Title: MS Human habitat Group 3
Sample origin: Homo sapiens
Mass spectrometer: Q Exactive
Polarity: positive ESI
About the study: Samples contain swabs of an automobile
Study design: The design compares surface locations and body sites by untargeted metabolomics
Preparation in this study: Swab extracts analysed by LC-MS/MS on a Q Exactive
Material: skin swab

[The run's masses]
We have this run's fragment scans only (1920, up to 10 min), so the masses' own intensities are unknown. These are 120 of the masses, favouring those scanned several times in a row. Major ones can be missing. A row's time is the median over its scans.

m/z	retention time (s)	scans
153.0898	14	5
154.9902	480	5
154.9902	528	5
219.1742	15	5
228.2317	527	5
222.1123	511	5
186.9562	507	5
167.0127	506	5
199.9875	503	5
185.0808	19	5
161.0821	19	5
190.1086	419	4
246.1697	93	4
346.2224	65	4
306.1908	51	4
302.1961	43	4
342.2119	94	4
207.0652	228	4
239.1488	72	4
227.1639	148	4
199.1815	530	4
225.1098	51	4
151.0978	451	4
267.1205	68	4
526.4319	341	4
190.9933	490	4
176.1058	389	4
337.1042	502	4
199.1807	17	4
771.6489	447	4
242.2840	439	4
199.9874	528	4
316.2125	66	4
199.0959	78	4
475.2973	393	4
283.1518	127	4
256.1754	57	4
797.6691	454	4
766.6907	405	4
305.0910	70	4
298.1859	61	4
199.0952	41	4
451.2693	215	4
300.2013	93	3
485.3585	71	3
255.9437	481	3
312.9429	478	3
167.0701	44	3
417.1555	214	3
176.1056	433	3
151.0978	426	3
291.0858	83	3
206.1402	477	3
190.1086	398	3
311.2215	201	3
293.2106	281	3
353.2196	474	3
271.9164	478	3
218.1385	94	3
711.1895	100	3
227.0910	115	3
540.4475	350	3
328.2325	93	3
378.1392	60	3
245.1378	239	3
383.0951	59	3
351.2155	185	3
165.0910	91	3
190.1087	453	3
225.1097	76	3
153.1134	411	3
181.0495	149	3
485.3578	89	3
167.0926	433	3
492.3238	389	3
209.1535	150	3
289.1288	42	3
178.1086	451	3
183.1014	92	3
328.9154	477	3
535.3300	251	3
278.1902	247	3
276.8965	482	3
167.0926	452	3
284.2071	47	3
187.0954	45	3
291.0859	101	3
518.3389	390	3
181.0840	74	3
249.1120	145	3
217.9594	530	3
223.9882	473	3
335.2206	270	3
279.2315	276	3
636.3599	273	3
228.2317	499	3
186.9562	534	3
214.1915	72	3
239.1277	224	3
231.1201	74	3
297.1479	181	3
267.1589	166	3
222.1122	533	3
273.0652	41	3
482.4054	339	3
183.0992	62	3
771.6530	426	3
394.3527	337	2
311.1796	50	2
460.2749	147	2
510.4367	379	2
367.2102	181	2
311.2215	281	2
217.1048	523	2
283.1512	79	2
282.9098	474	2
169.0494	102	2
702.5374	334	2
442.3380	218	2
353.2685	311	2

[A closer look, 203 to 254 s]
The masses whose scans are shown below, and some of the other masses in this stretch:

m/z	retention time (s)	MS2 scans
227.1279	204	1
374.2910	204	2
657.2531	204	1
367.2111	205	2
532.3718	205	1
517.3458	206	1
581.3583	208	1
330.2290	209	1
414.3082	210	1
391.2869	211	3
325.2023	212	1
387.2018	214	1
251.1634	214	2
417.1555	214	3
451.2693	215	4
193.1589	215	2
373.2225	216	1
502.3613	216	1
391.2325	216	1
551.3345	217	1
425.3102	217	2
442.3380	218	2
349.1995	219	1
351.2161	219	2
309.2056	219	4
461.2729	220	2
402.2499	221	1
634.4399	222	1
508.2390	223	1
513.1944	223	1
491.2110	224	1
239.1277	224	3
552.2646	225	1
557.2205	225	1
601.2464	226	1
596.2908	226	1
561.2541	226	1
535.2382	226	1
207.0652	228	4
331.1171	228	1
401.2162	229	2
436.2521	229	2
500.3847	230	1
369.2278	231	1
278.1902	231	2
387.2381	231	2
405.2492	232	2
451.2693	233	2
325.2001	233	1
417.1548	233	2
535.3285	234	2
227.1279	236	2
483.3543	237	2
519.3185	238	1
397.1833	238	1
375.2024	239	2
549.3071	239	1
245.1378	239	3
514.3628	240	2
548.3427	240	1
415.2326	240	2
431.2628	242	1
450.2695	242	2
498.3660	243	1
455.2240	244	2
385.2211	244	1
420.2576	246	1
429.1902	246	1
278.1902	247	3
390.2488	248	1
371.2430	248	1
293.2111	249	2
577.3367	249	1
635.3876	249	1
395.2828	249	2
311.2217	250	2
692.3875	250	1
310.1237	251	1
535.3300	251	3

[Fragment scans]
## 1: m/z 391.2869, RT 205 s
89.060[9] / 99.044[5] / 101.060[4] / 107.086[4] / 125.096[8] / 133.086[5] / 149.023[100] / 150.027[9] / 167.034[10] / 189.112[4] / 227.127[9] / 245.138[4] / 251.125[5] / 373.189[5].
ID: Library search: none. Candidate ion formulas, none certain: C21H43O4S+, score 0.15. By mass alone: 125.096 C8H13O+, 89.060 C4H9O2+.

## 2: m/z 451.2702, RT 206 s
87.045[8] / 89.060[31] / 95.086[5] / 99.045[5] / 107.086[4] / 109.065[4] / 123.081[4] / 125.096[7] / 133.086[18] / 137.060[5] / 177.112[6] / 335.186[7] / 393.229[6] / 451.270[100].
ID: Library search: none. Candidate ion formulas, none certain: C25H39O7+, score 0.60. If right, neutral C25H38O7, [M+H]+. If C25H39O7+: peaks explained: 393.229 C22H33O6+, 335.186 C19H27O5+, 137.060 C8H9O2+, 125.096 C8H13O+, 123.081 C8H11O+, 109.065 C7H9O+, 107.086 C8H11+, 99.045 C5H7O2+, 95.086 C7H11+, 87.045 C4H7O2+.

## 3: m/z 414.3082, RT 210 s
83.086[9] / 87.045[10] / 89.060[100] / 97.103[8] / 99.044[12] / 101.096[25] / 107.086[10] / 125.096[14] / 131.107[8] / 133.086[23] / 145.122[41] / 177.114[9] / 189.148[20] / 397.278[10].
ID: C19H44NO8+; most likely C19H40O8 as [M+NH4]+. No structure assigned. Likely class: Organooxygen compounds.
Peak formulas, by exact mass: m/z 189.148 C10H21O3+ | m/z 145.122 C8H17O2+ | m/z 131.107 C7H15O2+ | m/z 125.096 C8H13O+ | m/z 107.086 C8H11+ | m/z 101.096 C6H13O+ | m/z 99.044 C5H7O2+ | m/z 89.060 C4H9O2+ | m/z 87.045 C4H7O2+ | m/z 83.086 C6H11+
Candidates for C19H40O8 [M+NH4]+, with the chance of each: CCCCOCCOCCOCCOCCOCCOCCOCCOC: 10% | none of these: 90%

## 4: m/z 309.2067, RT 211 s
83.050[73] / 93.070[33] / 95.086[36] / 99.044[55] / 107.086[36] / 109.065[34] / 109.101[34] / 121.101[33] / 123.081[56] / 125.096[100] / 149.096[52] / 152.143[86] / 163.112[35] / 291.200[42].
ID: Tentative composition C18H29O4+. This scan alone may not settle the call.
Peak formulas, by exact mass: m/z 163.112 C11H15O+ | m/z 149.096 C10H13O+ | m/z 125.096 C8H13O+ | m/z 123.081 C8H11O+ | m/z 121.101 C9H13+ | m/z 109.101 C8H13+ | m/z 109.065 C7H9O+ | m/z 107.086 C8H11+ | m/z 99.044 C5H7O2+ | m/z 95.086 C7H11+ | m/z 93.070 C7H9+ | m/z 83.050 C5H7O+

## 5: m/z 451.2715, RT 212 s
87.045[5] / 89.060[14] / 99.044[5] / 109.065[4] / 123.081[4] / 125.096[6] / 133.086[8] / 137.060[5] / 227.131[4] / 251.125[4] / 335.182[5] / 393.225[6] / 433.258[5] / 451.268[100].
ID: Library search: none. Formula: undetermined. By mass alone: 125.096 C8H13O+, 123.081 C8H11O+, 109.065 C7H9O+, 99.044 C5H7O2+, 89.060 C4H9O2+, 87.045 C4H7O2+.

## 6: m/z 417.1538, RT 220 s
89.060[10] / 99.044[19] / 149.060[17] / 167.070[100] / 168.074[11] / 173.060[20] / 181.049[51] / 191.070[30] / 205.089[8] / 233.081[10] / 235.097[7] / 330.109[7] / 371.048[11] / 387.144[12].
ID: The ion is C22H25O8+. Likely class: Furanoid lignans.
Peak formulas, by exact mass: m/z 387.144 C21H23O7+ (loss of CH2O) | m/z 235.097 C13H15O4+ | m/z 233.081 C13H13O4+ | m/z 191.070 C11H11O3+ | m/z 181.049 C9H9O4+ | m/z 173.060 C11H9O2+ | m/z 167.070 C9H11O3+ | m/z 149.060 C9H9O2+ | m/z 99.044 C5H7O2+ | m/z 89.060 C4H9O2+

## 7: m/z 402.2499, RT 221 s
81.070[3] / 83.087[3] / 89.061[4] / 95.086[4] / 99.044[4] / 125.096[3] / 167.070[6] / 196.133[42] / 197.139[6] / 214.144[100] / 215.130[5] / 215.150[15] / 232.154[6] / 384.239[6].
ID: C20H36NO7+; most likely C20H35NO7 as [M+H]+. No structure assigned.
Peak formulas, by exact mass: m/z 384.239 C20H34NO6+ (loss of H2O) | m/z 232.154 C11H22NO4+ | m/z 214.144 C11H20NO3+ | m/z 196.133 C11H18NO2+ | m/z 167.070 C9H11O3+ | m/z 95.086 C7H11+
Candidates for C20H35NO7 [M+H]+, with the chance of each: O=C(O)CCCCCCCC(=O)NCCOC(=O)CCCCCCCC(=O)O (in silico): 14% | none of these: 86%

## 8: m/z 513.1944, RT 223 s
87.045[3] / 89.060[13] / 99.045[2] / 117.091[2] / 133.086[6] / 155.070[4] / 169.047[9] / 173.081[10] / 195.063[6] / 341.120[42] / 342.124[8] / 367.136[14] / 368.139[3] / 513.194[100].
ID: C22H34NaO12+; most likely C22H34O12 as [M+Na]+. No structure assigned. Likely class: Carboxylic acids and derivatives.
Peak formulas, by exact mass: m/z 513.194 precursor | m/z 367.136 C16H24NaO8+ | m/z 341.120 C14H22NaO8+ | m/z 195.063 C8H12NaO4+ | m/z 173.081 C8H13O4+ | m/z 169.047 C6H10NaO4+ | m/z 155.070 C8H11O3+ | m/z 117.091 C6H13O2+ | m/z 99.045 C5H7O2+ | m/z 89.060 C4H9O2+ | m/z 87.045 C4H7O2+
Candidates for C22H34O12 [M+Na]+, with the chance of each: O=C(O)CCCCC(=O)OCCOC(=O)CCCCC(=O)OCCOC(=O)CCCCC(=O)O (in silico): 13% | none of these: 87%

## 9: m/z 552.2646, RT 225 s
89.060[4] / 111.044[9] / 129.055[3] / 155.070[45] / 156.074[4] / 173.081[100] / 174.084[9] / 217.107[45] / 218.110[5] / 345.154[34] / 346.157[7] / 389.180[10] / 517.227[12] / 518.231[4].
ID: C24H42NO13+; most likely C24H38O13 as [M+NH4]+. No structure assigned. Likely class: Carboxylic acids and derivatives.
Peak formulas, by exact mass: m/z 517.227 C24H37O12+ (loss of H2O + NH3) | m/z 389.180 C18H29O9+ | m/z 345.154 C16H25O8+ | m/z 217.107 C10H17O5+ | m/z 173.081 C8H13O4+ | m/z 155.070 C8H11O3+ | m/z 111.044 C6H7O2+ | m/z 89.060 C4H9O2+
Candidates for C24H38O13 [M+NH4]+, with the chance of each: O=C(O)CCCCC(=O)OCCOC(=O)CCCCC(=O)OCCOC(=O)CCCCC(=O)OCCO (in silico): 8% | O=C(O)CCCCC(=O)OCCOCCOC(=O)CCCCC(=O)OCCOC(=O)CCCCC(=O)O (in silico): 3% | none of these: 89%

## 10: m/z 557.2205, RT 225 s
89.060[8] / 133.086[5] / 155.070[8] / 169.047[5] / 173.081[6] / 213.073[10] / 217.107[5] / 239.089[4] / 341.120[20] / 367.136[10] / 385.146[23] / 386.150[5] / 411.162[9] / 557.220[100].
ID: Appears at about the same time as scan 9, and together they fit one molecule, C24H38O13, as [M+NH4]+ there and [M+Na]+ here. The ion is then C24H38NaO13+.
Peak formulas, by exact mass: m/z 557.220 precursor | m/z 411.162 C18H28NaO9+ | m/z 385.146 C16H26NaO9+ | m/z 367.136 C16H24NaO8+ | m/z 341.120 C14H22NaO8+ | m/z 239.089 C10H16NaO5+ | m/z 217.107 C10H17O5+ | m/z 213.073 C8H14NaO5+ | m/z 173.081 C8H13O4+ | m/z 169.047 C6H10NaO4+ | m/z 155.070 C8H11O3+ | m/z 89.060 C4H9O2+
Candidates for C24H38O13 [M+Na]+, with the chance of each: O=C(O)CCCCC(=O)OCCOC(=O)CCCCC(=O)OCCOC(=O)CCCCC(=O)OCCO (in silico): 17% | none of these: 83%

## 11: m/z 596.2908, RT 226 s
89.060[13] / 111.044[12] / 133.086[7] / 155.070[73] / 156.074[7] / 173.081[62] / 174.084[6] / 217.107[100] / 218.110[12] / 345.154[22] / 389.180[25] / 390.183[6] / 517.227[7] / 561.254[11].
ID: C26H46NO14+; most likely C26H42O14 as [M+NH4]+. No structure assigned. Likely class: Carboxylic acids and derivatives.
Peak formulas, by exact mass: m/z 561.254 C26H41O13+ (loss of H2O + NH3) | m/z 517.227 C24H37O12+ | m/z 389.180 C18H29O9+ | m/z 345.154 C16H25O8+ | m/z 217.107 C10H17O5+ | m/z 173.081 C8H13O4+ | m/z 155.070 C8H11O3+ | m/z 111.044 C6H7O2+ | m/z 89.060 C4H9O2+
Candidates for C26H42O14 [M+NH4]+, with the chance of each: O=C(O)CCCCC(=O)OCCOCCOC(=O)CCCCC(=O)OCCOCCOC(=O)CCCCC(=O)O (in silico): 19% | none of these: 81%

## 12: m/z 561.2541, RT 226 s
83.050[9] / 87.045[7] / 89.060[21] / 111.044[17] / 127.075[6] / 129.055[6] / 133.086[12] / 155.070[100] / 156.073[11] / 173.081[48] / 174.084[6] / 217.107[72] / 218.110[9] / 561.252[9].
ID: Appears at about the same time as scan 11, and the two masses fit one molecule, C26H42O14, as [M+NH4]+ there and [M+H-H2O]+ here. That would make the ion C26H41O13+.
Peak formulas, by exact mass: m/z 561.252 precursor | m/z 217.107 C10H17O5+ | m/z 173.081 C8H13O4+ | m/z 155.070 C8H11O3+ | m/z 129.055 C6H9O3+ | m/z 127.075 C7H11O2+ | m/z 111.044 C6H7O2+ | m/z 89.060 C4H9O2+ | m/z 87.045 C4H7O2+ | m/z 83.050 C5H7O+

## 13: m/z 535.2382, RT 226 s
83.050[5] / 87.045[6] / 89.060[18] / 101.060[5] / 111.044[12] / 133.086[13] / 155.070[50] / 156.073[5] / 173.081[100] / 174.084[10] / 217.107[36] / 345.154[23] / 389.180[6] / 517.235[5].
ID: Appears at about the same time as scan 9, and together they fit one molecule, C24H38O13, as [M+NH4]+ there and [M+H]+ here. That would make the ion C24H39O13+.
Peak formulas, by exact mass: m/z 389.180 C18H29O9+ | m/z 345.154 C16H25O8+ | m/z 217.107 C10H17O5+ | m/z 173.081 C8H13O4+ | m/z 155.070 C8H11O3+ | m/z 111.044 C6H7O2+ | m/z 101.060 C5H9O2+ | m/z 89.060 C4H9O2+ | m/z 87.045 C4H7O2+ | m/z 83.050 C5H7O+
Candidates for C24H38O13 [M+H]+, with the chance of each: O=C(O)CCCCC(=O)OCCOCCOC(=O)CCCCC(=O)OCCOC(=O)CCCCC(=O)O (in silico): 10% | none of these: 90%

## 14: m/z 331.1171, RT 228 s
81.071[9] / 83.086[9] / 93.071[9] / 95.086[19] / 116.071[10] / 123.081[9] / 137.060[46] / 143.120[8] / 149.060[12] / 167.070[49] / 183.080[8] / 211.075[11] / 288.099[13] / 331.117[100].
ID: The ion is C18H19O6+.
Peak formulas, by exact mass: m/z 331.117 precursor | m/z 288.099 C16H16O5+• | m/z 211.075 C14H11O2+ | m/z 183.080 C13H11O+ | m/z 167.070 C9H11O3+ | m/z 149.060 C9H9O2+ | m/z 137.060 C8H9O2+ | m/z 123.081 C8H11O+ | m/z 95.086 C7H11+ | m/z 83.086 C6H11+

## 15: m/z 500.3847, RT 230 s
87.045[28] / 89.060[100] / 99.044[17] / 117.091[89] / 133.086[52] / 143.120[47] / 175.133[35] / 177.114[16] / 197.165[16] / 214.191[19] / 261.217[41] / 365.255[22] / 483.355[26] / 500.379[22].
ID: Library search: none. Formula: undetermined. By mass alone: 117.091 C6H13O2+, 99.044 C5H7O2+, 89.060 C4H9O2+, 87.045 C4H7O2+.

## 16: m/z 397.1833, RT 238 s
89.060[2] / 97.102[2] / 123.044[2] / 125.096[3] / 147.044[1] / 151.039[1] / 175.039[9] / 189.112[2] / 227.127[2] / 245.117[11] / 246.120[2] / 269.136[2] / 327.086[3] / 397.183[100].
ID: C18H30NaO8+; most likely C18H30O8 as [M+Na]+. No structure assigned. This ion alone may not settle the call.
Peak formulas, by exact mass: m/z 397.183 precursor | m/z 269.136 C12H22NaO5+ | m/z 245.117 C15H17O3+ | m/z 227.127 C12H19O4+ | m/z 189.112 C9H17O4+ | m/z 175.039 C10H7O3+ | m/z 151.039 C8H7O3+ | m/z 147.044 C9H7O2+ | m/z 125.096 C8H13O+ | m/z 123.044 C7H7O2+ | m/z 97.102 C7H13+ | m/z 89.060 C4H9O2+

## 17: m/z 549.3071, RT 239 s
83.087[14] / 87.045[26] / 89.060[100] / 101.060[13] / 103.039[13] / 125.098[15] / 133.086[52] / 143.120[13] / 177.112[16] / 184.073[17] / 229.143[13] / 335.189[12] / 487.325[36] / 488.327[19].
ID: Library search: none. Formula: undetermined. By mass alone: 103.039 C4H7O3+, 101.060 C5H9O2+, 89.060 C4H9O2+, 87.045 C4H7O2+.

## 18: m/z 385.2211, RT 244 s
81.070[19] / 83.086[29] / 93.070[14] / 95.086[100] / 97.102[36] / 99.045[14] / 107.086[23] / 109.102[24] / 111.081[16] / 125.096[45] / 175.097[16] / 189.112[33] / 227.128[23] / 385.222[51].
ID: Tentative composition C20H33O7+. This ion alone may not settle the call.
Peak formulas, by exact mass: m/z 385.222 precursor | m/z 227.128 C12H19O4+ | m/z 189.112 C9H17O4+ | m/z 175.097 C8H15O4+ | m/z 125.096 C8H13O+ | m/z 111.081 C7H11O+ | m/z 109.102 C8H13+ | m/z 107.086 C8H11+ | m/z 99.045 C5H7O2+ | m/z 97.102 C7H13+ | m/z 95.086 C7H11+ | m/z 93.070 C7H9+ | m/z 83.086 C6H11+ | m/z 81.070 C6H9+

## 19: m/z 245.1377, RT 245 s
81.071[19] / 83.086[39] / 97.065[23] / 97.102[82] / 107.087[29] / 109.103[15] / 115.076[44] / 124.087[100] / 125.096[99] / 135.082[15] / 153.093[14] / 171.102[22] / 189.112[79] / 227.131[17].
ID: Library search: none. Formula: undetermined. Losses from the precursor: C6H10O5 to 83.086. By mass alone: 171.102 C9H15O3+, 125.096 C8H13O+, 124.087 C6H10N3+, 115.076 C6H11O2+, 97.102 C7H13+, 97.065 C6H9O+, 83.086 C6H11+.

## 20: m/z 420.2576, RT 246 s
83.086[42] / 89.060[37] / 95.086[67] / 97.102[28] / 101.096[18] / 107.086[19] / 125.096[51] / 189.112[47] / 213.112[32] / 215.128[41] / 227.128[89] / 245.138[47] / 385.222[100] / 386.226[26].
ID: Tentative composition C20H38NO8+.
Peak formulas, by exact mass: m/z 385.222 C20H33O7+ (loss of H2O + NH3) | m/z 245.138 C12H21O5+ | m/z 227.128 C12H19O4+ | m/z 215.128 C11H19O4+ | m/z 213.112 C11H17O4+ | m/z 189.112 C9H17O4+ | m/z 125.096 C8H13O+ | m/z 107.086 C8H11+ | m/z 101.096 C6H13O+ | m/z 97.102 C7H13+ | m/z 95.086 C7H11+ | m/z 89.060 C4H9O2+ | m/z 83.086 C6H11+

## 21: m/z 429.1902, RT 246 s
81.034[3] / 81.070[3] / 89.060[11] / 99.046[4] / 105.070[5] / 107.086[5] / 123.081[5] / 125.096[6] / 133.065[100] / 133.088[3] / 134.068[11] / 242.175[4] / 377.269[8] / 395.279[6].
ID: Tentative composition C24H29O7+. This scan alone may not settle the call.
Peak formulas, by exact mass: m/z 133.065 C9H9O+ | m/z 125.096 C8H13O+ | m/z 123.081 C8H11O+ | m/z 107.086 C8H11+ | m/z 105.070 C8H9+

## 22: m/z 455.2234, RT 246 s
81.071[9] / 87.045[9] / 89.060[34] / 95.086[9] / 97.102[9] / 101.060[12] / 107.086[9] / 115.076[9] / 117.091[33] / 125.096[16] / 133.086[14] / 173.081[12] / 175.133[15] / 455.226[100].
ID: Tentative composition C21H36NaO9+.
Peak formulas, by exact mass: m/z 455.226 precursor | m/z 175.133 C9H19O3+ | m/z 173.081 C8H13O4+ | m/z 125.096 C8H13O+ | m/z 117.091 C6H13O2+ | m/z 115.076 C6H11O2+ | m/z 107.086 C8H11+ | m/z 101.060 C5H9O2+ | m/z 97.102 C7H13+ | m/z 95.086 C7H11+ | m/z 89.060 C4H9O2+ | m/z 87.045 C4H7O2+ | m/z 81.071 C6H9+

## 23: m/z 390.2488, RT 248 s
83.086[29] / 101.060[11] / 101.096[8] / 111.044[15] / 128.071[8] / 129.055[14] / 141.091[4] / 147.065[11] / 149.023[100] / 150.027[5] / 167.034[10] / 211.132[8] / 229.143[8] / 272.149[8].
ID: Tentative composition C19H36NO7+. The call may need more than this one scan.
Peak formulas, by exact mass: m/z 272.149 C13H22NO5+ | m/z 229.143 C12H21O4+ | m/z 211.132 C12H19O3+ | m/z 167.034 C8H7O4+ | m/z 149.023 C8H5O3+ | m/z 147.065 C6H11O4+ | m/z 141.091 C8H13O2+ | m/z 129.055 C6H9O3+ | m/z 128.071 C6H10NO2+ | m/z 111.044 C6H7O2+ | m/z 101.096 C6H13O+ | m/z 101.060 C5H9O2+ | m/z 83.086 C6H11+

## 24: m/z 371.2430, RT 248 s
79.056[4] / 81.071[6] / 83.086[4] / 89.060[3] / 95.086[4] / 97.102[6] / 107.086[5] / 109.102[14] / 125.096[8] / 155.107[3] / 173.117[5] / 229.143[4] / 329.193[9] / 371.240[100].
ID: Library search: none. Formula: undetermined. By mass alone: 125.096 C8H13O+, 109.102 C8H13+, 107.086 C8H11+, 97.102 C7H13+, 95.086 C7H11+, 89.060 C4H9O2+, 83.086 C6H11+, 81.071 C6H9+.

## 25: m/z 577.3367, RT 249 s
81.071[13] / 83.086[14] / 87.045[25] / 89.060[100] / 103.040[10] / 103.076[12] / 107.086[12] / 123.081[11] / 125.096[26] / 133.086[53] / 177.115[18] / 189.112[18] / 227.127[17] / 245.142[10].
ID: Tentative composition C28H45N6O7+. The call may need more than this one scan.
Peak formulas, by exact mass: m/z 245.142 C15H19NO2+• | m/z 227.127 C12H19O4+ | m/z 189.112 C9H17O4+ | m/z 125.096 C8H13O+ | m/z 123.081 C8H11O+ | m/z 107.086 C8H11+ | m/z 103.076 C5H11O2+ | m/z 103.040 C4H7O3+ | m/z 87.045 C4H7O2+ | m/z 83.086 C6H11+ | m/z 81.071 C6H9+

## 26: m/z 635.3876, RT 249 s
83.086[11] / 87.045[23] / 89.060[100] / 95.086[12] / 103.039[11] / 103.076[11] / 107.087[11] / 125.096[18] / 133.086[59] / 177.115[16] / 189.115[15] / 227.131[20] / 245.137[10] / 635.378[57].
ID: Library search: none. Formula: undetermined. By mass alone: 125.096 C8H13O+, 103.076 C5H11O2+, 103.039 C4H7O3+, 95.086 C7H11+, 89.060 C4H9O2+, 87.045 C4H7O2+, 83.086 C6H11+.

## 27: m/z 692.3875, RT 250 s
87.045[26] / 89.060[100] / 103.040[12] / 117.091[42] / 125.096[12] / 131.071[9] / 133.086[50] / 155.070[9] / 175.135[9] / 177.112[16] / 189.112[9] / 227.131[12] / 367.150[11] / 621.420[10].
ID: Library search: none. Formula: undetermined. By mass alone: 155.070 C8H11O3+, 131.071 C6H11O3+, 125.096 C8H13O+, 117.091 C6H13O2+, 103.040 C4H7O3+, 89.060 C4H9O2+, 87.045 C4H7O2+.

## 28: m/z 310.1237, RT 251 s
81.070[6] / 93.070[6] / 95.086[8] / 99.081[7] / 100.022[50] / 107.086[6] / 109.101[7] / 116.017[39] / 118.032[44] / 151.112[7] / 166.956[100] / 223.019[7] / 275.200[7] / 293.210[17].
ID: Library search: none. Formula: undetermined. By mass alone: 151.112 C10H15O+, 109.101 C8H13+, 107.086 C8H11+, 99.081 C6H11O+, 95.086 C7H11+, 93.070 C7H9+, 81.070 C6H9+.

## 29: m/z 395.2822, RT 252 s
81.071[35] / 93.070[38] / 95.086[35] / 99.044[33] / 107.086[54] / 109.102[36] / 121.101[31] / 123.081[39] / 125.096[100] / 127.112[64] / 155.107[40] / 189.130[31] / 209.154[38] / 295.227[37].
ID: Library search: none. Candidate ion formulas, none certain: C20H43O5S+, score 0.53. If right, neutral C20H42O5S, [M+H]+. If C20H43O5S+: assigned product ions: 295.227 C18H31O3+, 209.154 C13H21O2+, 189.130 C10H21OS+, 155.107 C9H15O2+, 127.112 C8H15O+, 125.096 C8H13O+, 123.081 C8H11O+, 121.101 C9H13+, 109.102 C8H13+, 107.086 C8H11+, 99.044 C5H7O2+, 95.086 C7H11+, 93.070 C7H9+, 81.071 C6H9+.

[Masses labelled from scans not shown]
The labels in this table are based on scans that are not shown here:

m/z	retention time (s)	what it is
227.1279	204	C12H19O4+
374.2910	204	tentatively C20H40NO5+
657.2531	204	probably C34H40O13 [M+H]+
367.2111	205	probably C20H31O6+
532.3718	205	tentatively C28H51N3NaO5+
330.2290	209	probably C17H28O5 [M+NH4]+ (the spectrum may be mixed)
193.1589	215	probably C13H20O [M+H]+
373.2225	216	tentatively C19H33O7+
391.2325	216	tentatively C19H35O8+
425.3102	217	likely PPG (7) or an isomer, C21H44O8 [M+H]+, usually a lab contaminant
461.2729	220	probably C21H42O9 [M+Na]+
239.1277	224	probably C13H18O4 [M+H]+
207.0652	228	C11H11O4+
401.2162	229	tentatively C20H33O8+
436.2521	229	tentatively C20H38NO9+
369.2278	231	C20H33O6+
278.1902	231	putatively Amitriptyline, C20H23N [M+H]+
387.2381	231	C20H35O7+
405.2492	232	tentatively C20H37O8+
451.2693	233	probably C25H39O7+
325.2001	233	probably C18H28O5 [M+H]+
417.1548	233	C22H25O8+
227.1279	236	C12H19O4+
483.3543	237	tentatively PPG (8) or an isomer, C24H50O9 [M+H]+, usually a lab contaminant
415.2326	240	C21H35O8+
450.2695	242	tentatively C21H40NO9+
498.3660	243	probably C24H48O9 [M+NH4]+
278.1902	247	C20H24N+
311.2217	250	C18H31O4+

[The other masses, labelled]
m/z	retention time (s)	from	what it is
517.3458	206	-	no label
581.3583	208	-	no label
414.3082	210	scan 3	probably C19H40O8 [M+NH4]+
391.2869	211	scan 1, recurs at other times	no label (perhaps background, or a peak's tail)
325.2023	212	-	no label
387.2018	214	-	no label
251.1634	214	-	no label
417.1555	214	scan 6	C22H25O8+
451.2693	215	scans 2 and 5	no label
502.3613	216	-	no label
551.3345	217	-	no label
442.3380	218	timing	probably [M+NH4]+ of the molecule that gives 425.3102 (likely PPG (7) or an isomer), usually a lab contaminant
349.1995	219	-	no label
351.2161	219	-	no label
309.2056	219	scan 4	tentatively C18H29O4+
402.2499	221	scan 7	probably C20H35NO7 [M+H]+
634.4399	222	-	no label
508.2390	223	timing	probably [M+NH4]+ of the molecule that gives 513.1944 (C22H34O12)
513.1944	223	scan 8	probably C22H34O12 [M+Na]+
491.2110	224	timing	probably [M+H]+ of the molecule that gives 513.1944 (C22H34O12)
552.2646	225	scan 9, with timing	probably [M+NH4]+ of the molecule that gives 535.2382 (C24H38O13)
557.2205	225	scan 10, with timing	probably [M+Na]+ of the molecule that gives 535.2382 (C24H38O13)
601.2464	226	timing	probably [M+Na]+ of the molecule that gives 596.2908 (C26H42O14)
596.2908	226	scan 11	probably C26H42O14 [M+NH4]+
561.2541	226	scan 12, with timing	probably [M+H-H2O]+ of the molecule that gives 596.2908 (C26H42O14)
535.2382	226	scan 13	probably C24H38O13 [M+H]+
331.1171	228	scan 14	C18H19O6+
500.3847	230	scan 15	no label
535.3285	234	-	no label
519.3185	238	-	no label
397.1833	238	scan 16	probably C18H30O8 [M+Na]+
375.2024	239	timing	probably [M+H]+ of the molecule that gives 397.1833 (C18H30O8)
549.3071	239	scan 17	no label
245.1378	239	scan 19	no label
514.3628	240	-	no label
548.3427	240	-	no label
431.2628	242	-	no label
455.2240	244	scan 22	tentatively C21H36NaO9+
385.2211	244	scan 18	tentatively C20H33O7+
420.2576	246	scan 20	tentatively C20H38NO8+
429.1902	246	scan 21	tentatively C24H29O7+
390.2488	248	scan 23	tentatively C19H36NO7+
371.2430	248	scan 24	no label
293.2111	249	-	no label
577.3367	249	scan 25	tentatively C28H45N6O7+
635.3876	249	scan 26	no label
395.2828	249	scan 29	no label
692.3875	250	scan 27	no label
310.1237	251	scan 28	no label
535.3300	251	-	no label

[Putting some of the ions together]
- At 217 s, 2 masses probably come from one molecule, likely PPG (7) or an isomer (C21H44O8), usually a lab contaminant: 425.3102 [M+H]+ and 442.3380 [M+NH4]+.
- At 223 s, 3 masses probably come from one molecule, C22H34O12: 513.1944 [M+Na]+, 491.2110 [M+H]+ and 508.2390 [M+NH4]+.
- At 226 s, 3 masses probably come from one molecule, C26H42O14: 596.2908 [M+NH4]+, 601.2464 [M+Na]+ and 561.2541 [M+H-H2O]+.
- At 226 s, 3 masses probably come from one molecule, C24H38O13: 535.2382 [M+H]+, 557.2205 [M+Na]+ and 552.2646 [M+NH4]+.
- At 238 s, 2 masses probably come from one molecule, C18H30O8: 397.1833 [M+Na]+ and 375.2024 [M+H]+.